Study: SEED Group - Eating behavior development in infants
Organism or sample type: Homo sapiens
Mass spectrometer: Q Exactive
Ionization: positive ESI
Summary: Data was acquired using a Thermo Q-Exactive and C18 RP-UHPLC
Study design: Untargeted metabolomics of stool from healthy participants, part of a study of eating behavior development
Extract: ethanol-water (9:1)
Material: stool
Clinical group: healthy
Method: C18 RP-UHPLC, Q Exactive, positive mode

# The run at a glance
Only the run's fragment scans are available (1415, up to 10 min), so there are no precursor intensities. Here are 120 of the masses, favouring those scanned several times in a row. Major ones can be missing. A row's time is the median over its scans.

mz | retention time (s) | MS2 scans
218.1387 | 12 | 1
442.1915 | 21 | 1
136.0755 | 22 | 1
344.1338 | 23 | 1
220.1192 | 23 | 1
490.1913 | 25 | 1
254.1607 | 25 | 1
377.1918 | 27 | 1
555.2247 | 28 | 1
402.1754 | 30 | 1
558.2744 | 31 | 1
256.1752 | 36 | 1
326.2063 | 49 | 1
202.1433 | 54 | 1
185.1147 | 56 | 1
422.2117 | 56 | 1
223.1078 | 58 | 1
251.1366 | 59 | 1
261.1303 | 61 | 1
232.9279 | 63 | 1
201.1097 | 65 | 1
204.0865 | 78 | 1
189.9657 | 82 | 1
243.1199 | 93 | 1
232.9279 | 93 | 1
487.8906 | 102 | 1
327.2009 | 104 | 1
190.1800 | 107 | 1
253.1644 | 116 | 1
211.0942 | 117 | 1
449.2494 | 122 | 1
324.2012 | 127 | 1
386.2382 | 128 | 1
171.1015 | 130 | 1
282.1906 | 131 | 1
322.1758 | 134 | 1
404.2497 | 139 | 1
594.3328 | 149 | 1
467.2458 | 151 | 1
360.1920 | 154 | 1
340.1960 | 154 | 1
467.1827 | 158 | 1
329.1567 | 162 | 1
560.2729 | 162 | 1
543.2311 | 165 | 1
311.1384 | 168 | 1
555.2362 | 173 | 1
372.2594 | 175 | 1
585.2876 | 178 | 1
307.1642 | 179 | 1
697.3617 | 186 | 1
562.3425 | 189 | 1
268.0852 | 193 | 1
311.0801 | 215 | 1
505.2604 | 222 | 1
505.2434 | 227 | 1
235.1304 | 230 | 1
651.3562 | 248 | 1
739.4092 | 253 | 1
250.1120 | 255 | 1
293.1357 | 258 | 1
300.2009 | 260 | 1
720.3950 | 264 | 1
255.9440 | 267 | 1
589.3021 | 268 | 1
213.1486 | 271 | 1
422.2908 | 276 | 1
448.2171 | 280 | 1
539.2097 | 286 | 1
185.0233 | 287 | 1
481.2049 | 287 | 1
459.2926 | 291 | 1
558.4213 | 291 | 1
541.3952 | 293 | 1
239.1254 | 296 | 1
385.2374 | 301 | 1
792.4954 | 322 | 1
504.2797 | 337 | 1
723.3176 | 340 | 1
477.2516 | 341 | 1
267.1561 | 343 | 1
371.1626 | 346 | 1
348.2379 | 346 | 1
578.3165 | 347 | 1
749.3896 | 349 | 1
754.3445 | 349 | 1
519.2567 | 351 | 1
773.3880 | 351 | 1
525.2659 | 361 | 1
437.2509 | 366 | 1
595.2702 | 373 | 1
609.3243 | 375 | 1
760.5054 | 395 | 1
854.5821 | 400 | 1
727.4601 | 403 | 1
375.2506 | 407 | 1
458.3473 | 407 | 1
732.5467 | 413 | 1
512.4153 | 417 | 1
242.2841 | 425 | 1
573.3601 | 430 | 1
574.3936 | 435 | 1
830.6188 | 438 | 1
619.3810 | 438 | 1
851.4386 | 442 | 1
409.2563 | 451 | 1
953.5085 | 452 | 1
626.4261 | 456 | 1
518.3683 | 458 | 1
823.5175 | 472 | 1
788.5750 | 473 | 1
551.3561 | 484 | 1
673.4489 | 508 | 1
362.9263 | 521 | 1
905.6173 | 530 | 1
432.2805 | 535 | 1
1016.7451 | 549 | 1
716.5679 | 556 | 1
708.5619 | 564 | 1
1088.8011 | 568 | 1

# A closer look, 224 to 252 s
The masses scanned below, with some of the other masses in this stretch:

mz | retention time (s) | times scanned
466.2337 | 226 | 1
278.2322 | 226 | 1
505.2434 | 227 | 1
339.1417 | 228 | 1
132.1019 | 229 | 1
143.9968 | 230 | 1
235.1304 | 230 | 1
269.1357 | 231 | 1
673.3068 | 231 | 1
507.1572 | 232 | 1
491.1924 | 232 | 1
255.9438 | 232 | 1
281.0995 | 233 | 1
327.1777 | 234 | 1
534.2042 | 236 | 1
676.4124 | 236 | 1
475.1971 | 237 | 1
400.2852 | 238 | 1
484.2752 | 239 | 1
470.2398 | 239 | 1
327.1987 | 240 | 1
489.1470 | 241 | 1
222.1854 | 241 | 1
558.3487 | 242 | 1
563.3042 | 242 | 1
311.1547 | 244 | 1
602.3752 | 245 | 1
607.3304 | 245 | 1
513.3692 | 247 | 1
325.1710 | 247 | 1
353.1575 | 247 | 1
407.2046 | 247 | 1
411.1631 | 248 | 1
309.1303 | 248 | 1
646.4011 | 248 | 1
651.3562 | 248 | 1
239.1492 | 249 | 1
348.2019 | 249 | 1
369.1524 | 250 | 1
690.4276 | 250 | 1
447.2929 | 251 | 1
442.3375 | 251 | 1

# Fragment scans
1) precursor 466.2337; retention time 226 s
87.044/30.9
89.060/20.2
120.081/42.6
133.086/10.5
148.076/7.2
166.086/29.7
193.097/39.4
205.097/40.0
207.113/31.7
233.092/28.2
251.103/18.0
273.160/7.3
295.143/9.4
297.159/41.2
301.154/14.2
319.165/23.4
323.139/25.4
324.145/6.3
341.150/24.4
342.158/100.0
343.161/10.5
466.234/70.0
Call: Ion formula probably C26H32N3O5+. This ion alone may not settle the call.
Fragment ions:
87.044 C4H7O2+
120.081 C8H10N+
148.076 C9H10NO+
166.086 C9H12NO2+
193.097 C10H13N2O2+
205.097 C11H13N2O2+
207.113 C11H15N2O2+
233.092 C12H13N2O3+
251.103 C12H15N2O4+
273.160 C16H21N2O2+
295.143 C18H19N2O2+
297.159 C18H21N2O2+
301.154 C17H21N2O3+
319.165 C17H23N2O4+
323.139 C19H19N2O3+
341.150 C19H21N2O4+
342.158 C19H22N2O4+•
466.234 C26H32N3O5+ precursor

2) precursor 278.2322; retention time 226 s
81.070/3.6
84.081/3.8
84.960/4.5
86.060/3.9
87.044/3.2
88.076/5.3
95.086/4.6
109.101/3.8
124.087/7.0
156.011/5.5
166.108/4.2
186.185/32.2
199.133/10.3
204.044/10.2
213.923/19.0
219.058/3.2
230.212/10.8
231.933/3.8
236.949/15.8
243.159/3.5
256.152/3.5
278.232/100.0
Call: Ion formula probably C14H32NO4+. This scan alone may not settle the call.

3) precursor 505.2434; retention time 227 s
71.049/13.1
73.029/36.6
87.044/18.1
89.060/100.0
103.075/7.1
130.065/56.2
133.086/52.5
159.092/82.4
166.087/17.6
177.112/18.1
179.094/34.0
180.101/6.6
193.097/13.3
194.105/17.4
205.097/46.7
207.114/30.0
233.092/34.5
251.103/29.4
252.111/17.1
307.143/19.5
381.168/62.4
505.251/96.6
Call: Low-mass fragments fit 166.087 C9H12NO2+, 159.092 C10H11N2+, 130.065 C9H8N+, 103.075 C5H11O2+, 89.060 C4H9O2+, 87.044 C4H7O2+, 73.029 C3H5O2+, 71.049 C4H7O+. Possible markers: 159.092 (tryptophan immonium), 130.065 (indole methylene), 89.060 (polyethylene glycol unit).

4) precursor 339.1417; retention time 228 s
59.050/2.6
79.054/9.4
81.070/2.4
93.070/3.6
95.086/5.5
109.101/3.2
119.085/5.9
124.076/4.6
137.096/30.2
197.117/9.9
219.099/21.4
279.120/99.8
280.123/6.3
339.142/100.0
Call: C15H24NaO7+; most likely C15H24O7 as [M+Na]+. No structure assigned.
Fragment ions:
79.054 C6H7+
95.086 C7H11+
119.085 C9H11+
137.096 C9H13O+
197.117 C11H17O3+
219.099 C11H16NaO3+
279.120 C13H20NaO5+
339.142 C15H24NaO7+ precursor
Chance of each structure for C15H24O7 [M+Na]+:
0.09 CC(=O)OCC(OC(C)=O)C1(C)CCC(C(C)OC(C)=O)O1
0.08 CC(=O)OC(C)C1OC(OC(C)=O)C(OC(C)=O)C(C)C1C
0.07 CC(=O)OCC1CC(C)C(OC(C)=O)C(OC(C)=O)C(C)O1
0.04 CCC1OC(COC(C)=O)C(OC(C)=O)C(C)C1OC(C)=O
0.72 something else

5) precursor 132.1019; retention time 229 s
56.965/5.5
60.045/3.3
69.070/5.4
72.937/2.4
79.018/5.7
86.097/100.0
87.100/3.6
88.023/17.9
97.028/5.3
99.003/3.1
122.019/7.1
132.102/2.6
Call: [M+H]+ of C6H13NO2; a weak lead is Leucine, CC(C)CC(N)C(=O)O or something close to it. Likely class: Carboxylic acids and derivatives.
Fragment ions:
69.070 C5H9+
86.097 C5H12N+
132.102 C6H14NO2+ precursor

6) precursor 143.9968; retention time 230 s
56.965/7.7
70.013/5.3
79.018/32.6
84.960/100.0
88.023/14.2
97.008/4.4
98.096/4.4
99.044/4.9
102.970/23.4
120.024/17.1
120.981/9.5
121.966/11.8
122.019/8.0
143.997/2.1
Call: Reads as inorganic or metal-containing ion. This scan alone may not settle the call.

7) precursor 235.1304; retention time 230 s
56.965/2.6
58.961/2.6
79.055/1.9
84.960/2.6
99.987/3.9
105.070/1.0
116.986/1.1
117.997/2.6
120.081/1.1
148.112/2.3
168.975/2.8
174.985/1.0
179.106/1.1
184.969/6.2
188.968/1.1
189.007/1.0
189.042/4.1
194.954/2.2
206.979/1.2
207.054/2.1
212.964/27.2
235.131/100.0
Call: Ion formula probably C12H20NaO3+. This scan alone may not settle the call.

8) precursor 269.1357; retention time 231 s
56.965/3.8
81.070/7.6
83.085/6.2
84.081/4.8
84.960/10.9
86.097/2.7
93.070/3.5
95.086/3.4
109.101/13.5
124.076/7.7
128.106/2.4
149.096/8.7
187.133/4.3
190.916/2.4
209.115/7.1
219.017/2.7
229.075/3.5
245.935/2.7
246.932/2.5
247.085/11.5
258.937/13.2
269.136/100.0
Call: Neutral losses: C2H4O2 to 209.115. Low-mass fragments fit 124.076 C7H10NO+, 109.101 C8H13+, 95.086 C7H11+, 93.070 C7H9+, 86.097 C5H12N+, 84.081 C5H10N+, 83.085 C6H11+, 81.070 C6H9+. Possible markers: 86.097 (leucine or isoleucine immonium), 84.081 (lysine or pipecolate immonium).

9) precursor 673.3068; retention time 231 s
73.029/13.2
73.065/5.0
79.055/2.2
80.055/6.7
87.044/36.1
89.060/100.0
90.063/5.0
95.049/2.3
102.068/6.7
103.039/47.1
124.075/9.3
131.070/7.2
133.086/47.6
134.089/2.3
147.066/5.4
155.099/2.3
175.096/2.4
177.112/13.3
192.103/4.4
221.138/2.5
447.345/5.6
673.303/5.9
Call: Low-mass fragments fit 147.066 C6H11O4+, 131.070 C6H11O3+, 103.039 C4H7O3+, 89.060 C4H9O2+, 87.044 C4H7O2+, 73.065 C4H9O+, 73.029 C3H5O2+. Possible markers: 89.060 (polyethylene glycol unit).

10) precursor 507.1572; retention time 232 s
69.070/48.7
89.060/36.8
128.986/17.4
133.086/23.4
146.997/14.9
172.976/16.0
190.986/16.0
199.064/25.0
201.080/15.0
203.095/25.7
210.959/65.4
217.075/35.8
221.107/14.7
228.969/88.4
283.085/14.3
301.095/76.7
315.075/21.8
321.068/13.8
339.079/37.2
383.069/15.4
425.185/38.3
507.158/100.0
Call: Low-mass fragments fit 89.060 C4H9O2+, 69.070 C5H9+. Possible markers: 89.060 (polyethylene glycol unit).

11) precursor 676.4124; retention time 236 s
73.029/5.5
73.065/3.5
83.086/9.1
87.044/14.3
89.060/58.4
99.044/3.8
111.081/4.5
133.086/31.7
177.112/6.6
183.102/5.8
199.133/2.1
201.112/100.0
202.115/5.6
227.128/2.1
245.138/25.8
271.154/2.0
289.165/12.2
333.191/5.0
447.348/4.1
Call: C30H62NO15+; most likely C30H58O15 as [M+NH4]+. No structure assigned.
Fragment ions:
73.029 C3H5O2+
83.086 C6H11+
87.044 C4H7O2+
89.060 C4H9O2+
111.081 C7H11O+
177.112 C8H17O4+
183.102 C10H15O3+
201.112 C10H17O4+
245.138 C12H21O5+
289.165 C14H25O6+
333.191 C16H29O7+
447.348 C28H47O4+
Chance of each structure for C30H58O15 [M+NH4]+:
0.07 O=C(O)CCCCCCC(=O)OCCOCCOCCOCCOCCOCCOCCOCCOCCOCCOCCO (in silico)
0.04 O=C(CCCCCCC(=O)OCCOCCOCCOCCOCCOCCO)OCCOCCOCCOCCOCCO (in silico)
0.89 something else

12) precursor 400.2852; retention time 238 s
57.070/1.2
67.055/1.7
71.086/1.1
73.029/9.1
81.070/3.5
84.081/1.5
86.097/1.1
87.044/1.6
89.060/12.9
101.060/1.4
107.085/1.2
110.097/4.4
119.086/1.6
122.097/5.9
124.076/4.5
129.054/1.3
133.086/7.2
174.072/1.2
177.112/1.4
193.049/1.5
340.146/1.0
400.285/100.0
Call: Ion formula probably C25H38NO3+. This ion alone may not settle the call.
Fragment ions:
57.070 C4H9+
67.055 C5H7+
71.086 C5H11+
73.029 C3H5O2+
81.070 C6H9+
84.081 C5H10N+
86.097 C5H12N+
87.044 C4H7O2+
101.060 C5H9O2+
107.085 C8H11+
110.097 C7H12N+
119.086 C9H11+
122.097 C8H12N+
124.076 C7H10NO+
129.054 C6H9O3+
400.285 C25H38NO3+ precursor

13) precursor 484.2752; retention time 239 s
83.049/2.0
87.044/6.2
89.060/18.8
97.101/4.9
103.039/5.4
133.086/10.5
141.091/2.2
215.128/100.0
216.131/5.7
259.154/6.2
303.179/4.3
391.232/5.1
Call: C21H42NO11+; most likely C21H38O11 as [M+NH4]+. No structure assigned.
Fragment ions:
87.044 C4H7O2+
89.060 C4H9O2+
97.101 C7H13+
103.039 C4H7O3+
215.128 C11H19O4+
259.154 C13H23O5+
303.179 C15H27O6+
391.232 C19H35O8+

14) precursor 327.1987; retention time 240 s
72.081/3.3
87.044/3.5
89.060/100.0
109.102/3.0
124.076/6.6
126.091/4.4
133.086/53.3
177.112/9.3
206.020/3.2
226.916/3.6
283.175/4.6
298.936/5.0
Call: Low-mass fragments fit 124.076 C7H10NO+, 89.060 C4H9O2+. Possible markers: 89.060 (polyethylene glycol unit). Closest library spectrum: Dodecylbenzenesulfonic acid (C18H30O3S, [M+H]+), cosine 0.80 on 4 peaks; too weak to name it.

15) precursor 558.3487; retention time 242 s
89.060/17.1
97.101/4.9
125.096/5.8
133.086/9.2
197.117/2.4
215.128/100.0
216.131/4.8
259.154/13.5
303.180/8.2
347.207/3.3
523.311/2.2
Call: C25H52NO12+; most likely C25H48O12 as [M+NH4]+. No structure assigned.
Fragment ions:
89.060 C4H9O2+
97.101 C7H13+
125.096 C8H13O+
215.128 C11H19O4+
259.154 C13H23O5+
303.180 C15H27O6+
Chance of each structure for C25H48O12 [M+NH4]+:
0.13 O=C(O)CCCCCCCC(=O)OCCOCCOCCOCCOCCOCCOCCOCCO (in silico)
0.09 O=C(CCCCCCCC(=O)OCCOCCOCCOCCO)OCCOCCOCCOCCO (in silico)
0.78 something else

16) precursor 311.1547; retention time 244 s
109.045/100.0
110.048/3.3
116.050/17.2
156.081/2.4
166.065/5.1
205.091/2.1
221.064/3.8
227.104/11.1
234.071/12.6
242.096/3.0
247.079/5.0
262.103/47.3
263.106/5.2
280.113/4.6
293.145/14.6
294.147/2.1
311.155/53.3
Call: Tentative: N-desmethyl-citalopram (C19H19FN2O, [M+H]+), CNCCCC1(c2ccc(F)cc2)OCc2cc(C#N)ccc21, or a close isomer.
Fragment ions:
109.045 C7H6F+
156.081 C11H10N+
166.065 C12H8N+
234.071 C16H9FN+
262.103 C18H13FN+
293.145 C19H18FN2+
311.155 C19H20FN2O+ precursor

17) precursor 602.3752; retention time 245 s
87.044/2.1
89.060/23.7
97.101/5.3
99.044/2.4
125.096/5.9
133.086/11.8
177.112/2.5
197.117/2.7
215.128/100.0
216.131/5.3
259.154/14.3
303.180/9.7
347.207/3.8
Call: C27H56NO13+; most likely C27H52O13 as [M+NH4]+. No structure assigned.
Fragment ions:
89.060 C4H9O2+
97.101 C7H13+
125.096 C8H13O+
215.128 C11H19O4+
259.154 C13H23O5+
303.180 C15H27O6+
Chance of each structure for C27H52O13 [M+NH4]+:
0.15 O=C(O)CCCCCCCC(=O)OCCOCCOCCOCCOCCOCCOCCOCCOCCO (in silico)
0.07 O=C(CCCCCCCC(=O)OCCOCCOCCOCCOCCO)OCCOCCOCCOCCO (in silico)
0.78 something else

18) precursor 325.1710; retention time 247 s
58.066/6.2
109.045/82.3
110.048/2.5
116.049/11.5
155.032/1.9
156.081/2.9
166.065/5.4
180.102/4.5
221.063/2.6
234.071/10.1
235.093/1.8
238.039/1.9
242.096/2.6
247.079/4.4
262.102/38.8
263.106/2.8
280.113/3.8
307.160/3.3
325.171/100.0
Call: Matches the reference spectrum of Citalopram. Formula C20H21FN2O, ion [M+H]+, structure CN(C)CCCC1(c2ccc(F)cc2)OCc2cc(C#N)ccc21. A positional isomer or stereoisomer could give the same spectrum. Belongs to Benzenoids > Benzene and substituted derivatives.
Fragment ions:
58.066 C3H8N+ dimethyliminium
109.045 C7H6F+ fluorobenzyl
116.049 C8H6N+
156.081 C11H10N+
166.065 C12H8N+
262.102 C18H13FN+
280.113 C18H15FNO+
307.160 C20H20FN2+
325.171 C20H22FN2O+ precursor

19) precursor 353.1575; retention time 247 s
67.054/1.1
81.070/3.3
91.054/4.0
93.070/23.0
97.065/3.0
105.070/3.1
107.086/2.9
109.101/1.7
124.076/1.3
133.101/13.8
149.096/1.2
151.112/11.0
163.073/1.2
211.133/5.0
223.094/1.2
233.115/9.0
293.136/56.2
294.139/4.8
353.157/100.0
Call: C16H26NaO7+; most likely C16H26O7 as [M+Na]+. No structure assigned.
Fragment ions:
81.070 C6H9+
91.054 C7H7+
93.070 C7H9+
97.065 C6H9O+
105.070 C8H9+
107.086 C8H11+
151.112 C10H15O+
211.133 C12H19O3+
233.115 C12H18NaO3+
293.136 C14H22NaO5+
353.157 C16H26NaO7+ precursor

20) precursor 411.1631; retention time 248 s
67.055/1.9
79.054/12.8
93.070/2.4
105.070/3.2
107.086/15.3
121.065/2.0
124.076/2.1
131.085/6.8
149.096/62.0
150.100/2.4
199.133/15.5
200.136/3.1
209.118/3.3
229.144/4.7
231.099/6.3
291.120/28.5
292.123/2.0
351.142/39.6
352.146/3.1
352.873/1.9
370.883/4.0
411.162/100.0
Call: C18H28NaO9+; most likely C18H28O9 as [M+Na]+. No structure assigned.
Fragment ions:
79.054 C6H7+
105.070 C8H9+
107.086 C8H11+
131.085 C10H11+
149.096 C10H13O+
199.133 C11H19O3+
209.118 C12H17O3+
229.144 C12H21O4+
231.099 C12H16NaO3+
291.120 C14H20NaO5+
351.142 C16H24NaO7+
411.162 C18H28NaO9+ precursor
Chance of each structure for C18H28O9 [M+Na]+:
0.08 CC(=O)OCC(OC(C)=O)C1(C)CCC(C(C)(COC(C)=O)OC(C)=O)O1
0.03 CC(=O)OCC(C)C(OC(C)=O)C1OC(OC(C)=O)CC(OC(C)=O)C1C
0.89 something else

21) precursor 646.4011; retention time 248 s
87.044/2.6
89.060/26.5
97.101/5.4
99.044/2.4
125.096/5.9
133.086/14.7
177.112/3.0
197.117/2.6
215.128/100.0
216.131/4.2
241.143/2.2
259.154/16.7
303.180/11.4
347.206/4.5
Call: C29H60NO14+; most likely C29H56O14 as [M+NH4]+. No structure assigned.
Fragment ions:
89.060 C4H9O2+
97.101 C7H13+
125.096 C8H13O+
215.128 C11H19O4+
259.154 C13H23O5+
303.180 C15H27O6+
347.206 C17H31O7+
Chance of each structure for C29H56O14 [M+NH4]+:
0.16 O=C(O)CCCCCCCC(=O)OCCOCCOCCOCCOCCOCCOCCOCCOCCOCCO (in silico)
0.84 something else

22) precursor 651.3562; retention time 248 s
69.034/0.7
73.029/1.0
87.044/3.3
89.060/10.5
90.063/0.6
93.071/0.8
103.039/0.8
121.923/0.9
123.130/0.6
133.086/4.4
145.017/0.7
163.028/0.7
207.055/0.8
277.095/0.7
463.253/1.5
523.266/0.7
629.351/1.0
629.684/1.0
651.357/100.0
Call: Appears at about the same time as scan 21, and the two masses fit one molecule, C29H56O14, as [M+NH4]+ there and [M+Na]+ here. So this ion is probably C29H56NaO14+.
Fragment ions:
69.034 C4H5O+
73.029 C3H5O2+
87.044 C4H7O2+
89.060 C4H9O2+
93.071 C7H9+
103.039 C4H7O3+
651.357 C29H56NaO14+ precursor

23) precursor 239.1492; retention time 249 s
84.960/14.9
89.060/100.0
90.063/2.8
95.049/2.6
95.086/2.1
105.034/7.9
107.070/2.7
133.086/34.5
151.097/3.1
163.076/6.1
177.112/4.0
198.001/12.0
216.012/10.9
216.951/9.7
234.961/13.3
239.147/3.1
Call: Composition C10H23O6+; not identified further. Likely class: Organooxygen compounds. Possibly formed in the source.
Fragment ions:
89.060 C4H9O2+
105.034 C7H5O+
239.147 C10H23O6+ precursor

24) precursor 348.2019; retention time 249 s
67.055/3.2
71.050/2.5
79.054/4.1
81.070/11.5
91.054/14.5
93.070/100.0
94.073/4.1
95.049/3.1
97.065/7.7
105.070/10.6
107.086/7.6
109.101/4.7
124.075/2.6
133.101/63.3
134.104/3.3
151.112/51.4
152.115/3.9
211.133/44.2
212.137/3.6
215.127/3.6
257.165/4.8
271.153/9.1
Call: Appears at about the same time as scan 19, and together they fit one molecule, C16H26O7, as [M+Na]+ there and [M+NH4]+ here. So this ion is probably C16H30NO7+.
Fragment ions:
79.054 C6H7+
81.070 C6H9+
91.054 C7H7+
93.070 C7H9+
97.065 C6H9O+
105.070 C8H9+
107.086 C8H11+
109.101 C8H13+
151.112 C10H15O+
211.133 C12H19O3+
271.153 C14H23O5+

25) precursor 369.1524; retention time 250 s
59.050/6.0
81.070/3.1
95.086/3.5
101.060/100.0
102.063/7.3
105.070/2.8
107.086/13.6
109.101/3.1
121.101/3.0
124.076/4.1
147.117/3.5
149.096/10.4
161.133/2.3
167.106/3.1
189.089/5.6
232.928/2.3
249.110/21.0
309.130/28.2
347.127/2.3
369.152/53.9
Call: C16H26NaO8+; most likely C16H26O8 as [M+Na]+. No structure assigned.
Fragment ions:
59.050 C3H7O+
101.060 C5H9O2+
107.086 C8H11+
149.096 C10H13O+
189.089 C10H14NaO2+
249.110 C12H18NaO4+
309.130 C14H22NaO6+
369.152 C16H26NaO8+ precursor

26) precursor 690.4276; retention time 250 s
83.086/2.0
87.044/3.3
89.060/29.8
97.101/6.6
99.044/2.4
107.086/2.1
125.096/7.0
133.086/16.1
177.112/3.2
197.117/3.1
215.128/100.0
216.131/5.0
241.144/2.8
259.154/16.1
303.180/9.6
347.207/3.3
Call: C31H64NO15+; most likely C31H60O15 as [M+NH4]+. No structure assigned.
Fragment ions:
89.060 C4H9O2+
97.101 C7H13+
125.096 C8H13O+
215.128 C11H19O4+
259.154 C13H23O5+
303.180 C15H27O6+
Chance of each structure for C31H60O15 [M+NH4]+:
0.20 O=C(O)CCCCCCCC(=O)OCCOCCOCCOCCOCCOCCOCCOCCOCCOCCOCCO (in silico)
0.80 something else

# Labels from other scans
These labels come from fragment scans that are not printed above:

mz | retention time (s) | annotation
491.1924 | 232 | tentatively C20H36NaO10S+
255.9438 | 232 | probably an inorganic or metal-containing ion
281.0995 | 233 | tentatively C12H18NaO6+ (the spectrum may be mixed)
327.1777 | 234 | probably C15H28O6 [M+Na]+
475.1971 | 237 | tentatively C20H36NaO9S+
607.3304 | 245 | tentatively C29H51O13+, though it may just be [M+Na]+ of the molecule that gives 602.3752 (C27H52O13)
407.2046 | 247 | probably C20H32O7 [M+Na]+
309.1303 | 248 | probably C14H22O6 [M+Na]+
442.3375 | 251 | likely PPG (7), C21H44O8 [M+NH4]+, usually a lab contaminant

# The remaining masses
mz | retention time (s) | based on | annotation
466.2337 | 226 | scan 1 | tentatively C26H32N3O5+
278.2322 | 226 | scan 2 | tentatively C14H32NO4+
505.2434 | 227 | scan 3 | unassigned
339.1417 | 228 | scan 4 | probably C15H24O7 [M+Na]+
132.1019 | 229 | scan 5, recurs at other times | tentatively Leucine or an isomer, C6H13NO2 [M+H]+ (perhaps background, or a peak's tail)
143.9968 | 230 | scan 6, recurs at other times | probably an inorganic or metal-containing ion (perhaps background, or a peak's tail)
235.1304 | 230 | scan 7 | tentatively C12H20NaO3+
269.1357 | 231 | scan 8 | unassigned
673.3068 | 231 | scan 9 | unassigned
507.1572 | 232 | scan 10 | unassigned
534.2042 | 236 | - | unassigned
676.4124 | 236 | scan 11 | probably C30H58O15 [M+NH4]+
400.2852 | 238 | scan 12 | tentatively C25H38NO3+
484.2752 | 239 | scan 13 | probably C21H38O11 [M+NH4]+
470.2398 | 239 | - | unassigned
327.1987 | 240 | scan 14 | unassigned
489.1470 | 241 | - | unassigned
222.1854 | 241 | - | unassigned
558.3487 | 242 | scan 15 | probably C25H48O12 [M+NH4]+
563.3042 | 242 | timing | probably [M+Na]+ of the molecule that gives 558.3487 (C25H48O12)
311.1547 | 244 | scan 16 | tentatively N-desmethyl-citalopram or an isomer, C19H19FN2O [M+H]+
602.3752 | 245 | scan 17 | probably C27H52O13 [M+NH4]+
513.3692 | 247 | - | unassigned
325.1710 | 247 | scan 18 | putatively Citalopram, C20H21FN2O [M+H]+
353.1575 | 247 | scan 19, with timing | probably [M+Na]+ of the molecule that gives 348.2019 (C16H26O7)
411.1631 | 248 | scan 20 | probably C18H28O9 [M+Na]+
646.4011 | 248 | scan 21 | probably C29H56O14 [M+NH4]+
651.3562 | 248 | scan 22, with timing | probably [M+Na]+ of the molecule that gives 646.4011 (C29H56O14)
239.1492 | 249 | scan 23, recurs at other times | C10H23O6+ (perhaps background, or a peak's tail)
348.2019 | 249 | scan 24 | probably C16H26O7 [M+NH4]+
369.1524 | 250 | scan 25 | probably C16H26O8 [M+Na]+
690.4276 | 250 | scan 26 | probably C31H60O15 [M+NH4]+
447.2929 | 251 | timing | probably [M+Na]+ of the molecule that gives 442.3375 (likely PPG (7)), usually a lab contaminant

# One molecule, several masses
- At 242 s, 2 masses probably come from one molecule, C25H48O12: 558.3487 [M+NH4]+ and 563.3042 [M+Na]+.
- At 248 s, 2 masses probably come from one molecule, C29H56O14: 646.4011 [M+NH4]+ and 651.3562 [M+Na]+.
- At 249 s, 2 masses probably come from one molecule, C16H26O7: 348.2019 [M+NH4]+ and 353.1575 [M+Na]+.
- At 251 s, 2 masses probably come from one molecule, likely PPG (7) (C21H44O8), usually a lab contaminant: 442.3375 [M+NH4]+ and 447.2929 [M+Na]+.